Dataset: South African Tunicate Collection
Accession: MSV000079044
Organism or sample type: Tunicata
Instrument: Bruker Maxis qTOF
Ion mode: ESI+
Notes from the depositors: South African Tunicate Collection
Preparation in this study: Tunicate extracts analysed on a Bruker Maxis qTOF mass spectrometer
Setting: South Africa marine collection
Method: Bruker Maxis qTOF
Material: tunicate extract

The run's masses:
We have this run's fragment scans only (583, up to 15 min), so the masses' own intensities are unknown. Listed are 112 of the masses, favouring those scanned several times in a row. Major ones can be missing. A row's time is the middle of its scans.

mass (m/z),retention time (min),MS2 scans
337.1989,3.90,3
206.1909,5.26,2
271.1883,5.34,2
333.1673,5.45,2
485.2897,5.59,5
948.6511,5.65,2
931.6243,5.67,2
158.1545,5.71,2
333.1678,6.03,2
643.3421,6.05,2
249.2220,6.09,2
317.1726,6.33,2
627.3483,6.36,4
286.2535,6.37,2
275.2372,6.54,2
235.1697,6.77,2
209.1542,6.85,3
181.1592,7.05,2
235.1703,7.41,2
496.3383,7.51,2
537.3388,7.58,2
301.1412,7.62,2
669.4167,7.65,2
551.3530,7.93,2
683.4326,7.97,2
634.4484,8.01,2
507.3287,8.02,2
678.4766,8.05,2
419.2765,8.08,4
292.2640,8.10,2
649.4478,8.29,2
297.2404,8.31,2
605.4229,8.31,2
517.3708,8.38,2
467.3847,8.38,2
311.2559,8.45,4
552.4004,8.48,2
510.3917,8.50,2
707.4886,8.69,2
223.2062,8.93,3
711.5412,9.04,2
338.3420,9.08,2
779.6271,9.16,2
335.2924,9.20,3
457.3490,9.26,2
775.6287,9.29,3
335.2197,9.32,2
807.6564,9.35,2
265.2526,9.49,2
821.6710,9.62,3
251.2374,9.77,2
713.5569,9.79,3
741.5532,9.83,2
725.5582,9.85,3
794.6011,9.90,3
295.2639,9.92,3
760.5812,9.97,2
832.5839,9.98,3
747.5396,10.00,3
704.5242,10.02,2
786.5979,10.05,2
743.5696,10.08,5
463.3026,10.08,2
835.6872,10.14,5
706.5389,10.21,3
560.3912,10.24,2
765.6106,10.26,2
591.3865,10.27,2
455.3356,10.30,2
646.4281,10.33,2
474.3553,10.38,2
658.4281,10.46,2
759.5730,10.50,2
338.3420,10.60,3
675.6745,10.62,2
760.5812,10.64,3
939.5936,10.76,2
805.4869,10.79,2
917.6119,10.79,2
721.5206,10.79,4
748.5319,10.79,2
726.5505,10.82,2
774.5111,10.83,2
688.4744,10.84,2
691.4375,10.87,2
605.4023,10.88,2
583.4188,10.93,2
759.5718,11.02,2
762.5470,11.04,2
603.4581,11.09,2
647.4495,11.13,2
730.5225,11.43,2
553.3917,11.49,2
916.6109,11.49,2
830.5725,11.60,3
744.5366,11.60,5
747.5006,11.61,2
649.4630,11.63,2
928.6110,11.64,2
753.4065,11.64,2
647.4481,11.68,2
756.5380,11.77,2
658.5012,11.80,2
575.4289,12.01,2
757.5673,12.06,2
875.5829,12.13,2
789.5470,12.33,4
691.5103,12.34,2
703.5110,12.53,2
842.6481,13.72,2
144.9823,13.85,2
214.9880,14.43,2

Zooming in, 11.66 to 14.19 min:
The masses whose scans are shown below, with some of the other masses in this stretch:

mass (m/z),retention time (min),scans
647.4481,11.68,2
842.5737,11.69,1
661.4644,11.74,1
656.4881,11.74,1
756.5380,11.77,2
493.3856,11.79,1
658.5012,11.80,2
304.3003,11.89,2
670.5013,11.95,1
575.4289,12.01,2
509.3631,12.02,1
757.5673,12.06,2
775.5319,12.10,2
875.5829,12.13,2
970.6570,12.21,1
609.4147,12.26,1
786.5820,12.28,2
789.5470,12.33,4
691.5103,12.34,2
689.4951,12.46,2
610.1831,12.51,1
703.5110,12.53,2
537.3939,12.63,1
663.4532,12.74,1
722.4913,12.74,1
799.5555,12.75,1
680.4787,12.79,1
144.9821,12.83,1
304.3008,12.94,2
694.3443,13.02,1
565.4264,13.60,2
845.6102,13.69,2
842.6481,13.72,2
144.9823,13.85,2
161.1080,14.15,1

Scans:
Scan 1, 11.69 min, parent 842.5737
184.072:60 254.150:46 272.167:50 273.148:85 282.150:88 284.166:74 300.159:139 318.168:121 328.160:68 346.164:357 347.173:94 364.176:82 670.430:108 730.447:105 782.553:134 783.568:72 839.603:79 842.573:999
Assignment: Neutral losses: C2H4O2 to 782.553.

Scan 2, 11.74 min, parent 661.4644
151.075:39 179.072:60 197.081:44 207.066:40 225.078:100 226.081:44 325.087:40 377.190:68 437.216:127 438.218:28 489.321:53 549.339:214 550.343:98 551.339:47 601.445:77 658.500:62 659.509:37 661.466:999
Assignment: Best ion formula, uncertain: C37H66NaO8+. Confidence 0.57.
Assigned peaks: m/z 151.075 C9H11O2+; m/z 197.081 C10H13O4+; m/z 207.066 C11H11O4+; m/z 225.078 C11H13O5+; m/z 437.216 C21H34NaO8+; m/z 489.321 C27H46NaO6+ (C10H20O2 lost); m/z 549.339 C29H50NaO8+ (C8H16 lost); m/z 601.445 C35H62NaO6+ (C2H4O2 lost); m/z 661.466 C37H66NaO8+ (precursor)

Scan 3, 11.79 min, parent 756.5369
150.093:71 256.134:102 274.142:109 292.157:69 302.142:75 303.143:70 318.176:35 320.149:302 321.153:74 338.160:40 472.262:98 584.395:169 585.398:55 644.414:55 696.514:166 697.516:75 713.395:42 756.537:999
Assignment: Neutral losses: C2H4O2 to 696.514. Fragments with one fitting formula: 150.093 C9H12NO+.

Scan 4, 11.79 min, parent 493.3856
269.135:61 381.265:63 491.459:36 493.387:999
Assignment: Best ion formula, uncertain: C28H54NaO5+. Confidence 0.65.
Assigned peaks: m/z 269.135 C12H22NaO5+; m/z 381.265 C20H38NaO5+ (C8H16 lost); m/z 493.387 C28H54NaO5+ (precursor)

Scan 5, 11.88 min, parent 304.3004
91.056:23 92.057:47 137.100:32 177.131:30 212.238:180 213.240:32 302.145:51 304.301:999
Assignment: Ion formula C21H38N+; adduct and structure open. This scan alone may not settle the call.

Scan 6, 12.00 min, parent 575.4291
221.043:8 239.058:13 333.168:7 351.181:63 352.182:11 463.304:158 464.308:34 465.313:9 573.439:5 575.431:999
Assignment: Ion C33H60NaO6+, likely [M+Na]+ of C33H60O6; structure open. This scan alone may not settle the call. Confidence 0.72.
Ranked candidates for C33H60O6 [M+Na]+: tris(2-ethylhexyl) cyclohexane-1,2,4-tricarboxylate, CCCCC(CC)COC(=O)C1CCC(C(=O)OCC(CC)CCCC)C(C(=O)OCC(CC)CCCC)C1 (22%); tris(2-ethylhexyl) cyclohexane-1,3,5-tricarboxylate, CCCCC(CC)COC(=O)C1CC(C(=O)OCC(CC)CCCC)CC(C(=O)OCC(CC)CCCC)C1 (7%); tris(2-ethylhexyl) cyclohexane-1,2,3-tricarboxylate, CCCCC(CC)COC(=O)C1CCCC(C(=O)OCC(CC)CCCC)C1C(=O)OCC(CC)CCCC (3%); something else (68%)
Assigned peaks: m/z 333.168 C17H26NaO5+; m/z 351.181 C17H28NaO6+; m/z 463.304 C25H44NaO6+ (C8H16 lost); m/z 575.431 C33H60NaO6+ (precursor)

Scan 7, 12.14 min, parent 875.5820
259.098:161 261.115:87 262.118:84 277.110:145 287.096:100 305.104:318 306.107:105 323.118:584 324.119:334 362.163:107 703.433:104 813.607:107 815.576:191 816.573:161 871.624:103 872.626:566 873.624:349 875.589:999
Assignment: Best ion formula, uncertain: C48H84NaO12+.

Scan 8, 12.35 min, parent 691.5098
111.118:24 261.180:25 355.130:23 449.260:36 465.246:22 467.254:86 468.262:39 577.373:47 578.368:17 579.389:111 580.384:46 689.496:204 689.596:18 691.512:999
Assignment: Formula candidates: C36H71N2O10+ 0.09. Fragments with one fitting formula: 111.118 C8H15+.

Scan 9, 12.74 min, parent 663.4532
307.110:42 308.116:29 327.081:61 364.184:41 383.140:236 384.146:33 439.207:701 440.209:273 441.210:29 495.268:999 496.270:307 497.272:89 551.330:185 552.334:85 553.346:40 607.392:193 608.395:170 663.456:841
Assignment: C42H63O4P, seen as [M+H]+. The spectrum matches Tris(2,4-di-tert-butylphenyl)phosphate, CC(C)(C)c1ccc(OP(=O)(Oc2ccc(C(C)(C)C)cc2C(C)(C)C)Oc2ccc(C(C)(C)C)cc2C(C)(C)C)c(C(C)(C)C)c1 (MSI level 2).
Assigned peaks: m/z 383.140 C22H24O4P+; m/z 439.207 C26H32O4P+; m/z 495.268 C30H40O4P+ (C12H24 lost); m/z 551.330 C34H48O4P+ (C8H16 lost); m/z 607.392 C38H56O4P+ (C4H8 lost); m/z 663.456 C42H64O4P+ (precursor)

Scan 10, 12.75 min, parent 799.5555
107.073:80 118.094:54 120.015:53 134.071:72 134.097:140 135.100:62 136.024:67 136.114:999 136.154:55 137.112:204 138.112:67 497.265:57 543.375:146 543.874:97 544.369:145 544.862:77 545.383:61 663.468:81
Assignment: Fragments with one fitting formula: 136.114 C9H14N+, 134.097 C9H12N+.

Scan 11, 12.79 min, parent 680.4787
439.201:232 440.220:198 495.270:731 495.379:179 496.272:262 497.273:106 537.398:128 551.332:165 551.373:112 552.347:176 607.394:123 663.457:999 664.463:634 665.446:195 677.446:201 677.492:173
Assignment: Comes out with scan 9, and the two masses fit one molecule, C42H63O4P, as [M+H]+ there and [M+NH4]+ here. Likely Tris(2,4-di-tert-butylphenyl)phosphate, CC(C)(C)c1ccc(OP(=O)(Oc2ccc(C(C)(C)C)cc2C(C)(C)C)Oc2ccc(C(C)(C)C)cc2C(C)(C)C)c(C(C)(C)C)c1 (C42H63O4P, [M+NH4]+). Confidence 0.79. Class: Organic phosphoric acids and derivatives.
Ranked candidates for C42H63O4P [M+NH4]+: Tris(2,4-di-tert-butylphenyl)phosphate, CC(C)(C)c1ccc(OP(=O)(Oc2ccc(C(C)(C)C)cc2C(C)(C)C)Oc2ccc(C(C)(C)C)cc2C(C)(C)C)c(C(C)(C)C)c1 (79%); something else (21%)
Assigned peaks: m/z 439.201 C26H32O4P+; m/z 495.270 C30H40O4P+ (C12H27N lost); m/z 551.332 C34H48O4P+ (C8H19N lost); m/z 607.394 C38H56O4P+ (C4H11N lost); m/z 663.457 C42H64O4P+ (NH3 lost)

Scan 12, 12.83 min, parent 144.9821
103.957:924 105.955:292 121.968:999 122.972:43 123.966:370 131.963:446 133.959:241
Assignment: Reads as inorganic or metal-containing ion. Confidence 0.80.

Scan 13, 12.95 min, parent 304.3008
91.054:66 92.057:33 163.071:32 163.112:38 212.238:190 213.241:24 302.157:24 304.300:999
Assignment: Ion formula C21H38N+; adduct and structure open. This scan alone may not settle the call. Confidence 0.96.
Assigned peaks: m/z 91.054 C7H7+; m/z 212.238 C14H30N+ (C7H8 lost); m/z 304.300 C21H38N+ (precursor)

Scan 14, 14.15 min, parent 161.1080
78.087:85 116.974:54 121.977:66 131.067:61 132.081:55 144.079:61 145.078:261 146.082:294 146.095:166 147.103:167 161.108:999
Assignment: Fragments with one fitting formula: 132.081 C9H10N+.

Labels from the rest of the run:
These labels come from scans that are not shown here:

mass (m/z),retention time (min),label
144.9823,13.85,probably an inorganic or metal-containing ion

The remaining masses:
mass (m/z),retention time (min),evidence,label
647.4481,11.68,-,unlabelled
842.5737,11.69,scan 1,unlabelled
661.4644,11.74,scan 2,tentatively C37H66NaO8+
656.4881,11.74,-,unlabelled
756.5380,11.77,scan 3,unlabelled
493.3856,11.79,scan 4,tentatively C28H54NaO5+
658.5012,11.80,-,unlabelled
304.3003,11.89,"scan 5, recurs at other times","probably C21H38N+ (perhaps background, or a peak's tail)"
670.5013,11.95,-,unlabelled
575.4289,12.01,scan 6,probably C33H60O6 [M+Na]+
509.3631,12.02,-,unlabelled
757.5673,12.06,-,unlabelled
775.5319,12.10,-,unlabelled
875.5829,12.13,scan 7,tentatively C48H84NaO12+
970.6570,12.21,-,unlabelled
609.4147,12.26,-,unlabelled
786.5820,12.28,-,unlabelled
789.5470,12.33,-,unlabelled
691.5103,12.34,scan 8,unlabelled
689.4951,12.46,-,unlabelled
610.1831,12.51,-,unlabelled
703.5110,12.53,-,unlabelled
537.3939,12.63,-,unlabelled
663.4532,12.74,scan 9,"putatively Tris(2,4-di-tert-butylphenyl)phosphate, C42H63O4P [M+H]+, usually a lab contaminant"
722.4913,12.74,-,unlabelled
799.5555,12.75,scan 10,unlabelled
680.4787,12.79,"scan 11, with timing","probably [M+NH4]+ of the molecule that gives 663.4532 (putatively Tris(2,4-di-tert-butylphenyl)phosphate), usually a lab contaminant"
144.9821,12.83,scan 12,probably an inorganic or metal-containing ion
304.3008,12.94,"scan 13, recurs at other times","probably C21H38N+ (perhaps background, or a peak's tail)"
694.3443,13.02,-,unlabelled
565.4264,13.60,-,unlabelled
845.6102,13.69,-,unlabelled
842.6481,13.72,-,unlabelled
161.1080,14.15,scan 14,unlabelled

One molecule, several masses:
- At 12.74 min, 2 masses probably come from one molecule, putatively Tris(2,4-di-tert-butylphenyl)phosphate (C42H63O4P), usually a lab contaminant: 663.4532 [M+H]+ and 680.4787 [M+NH4]+.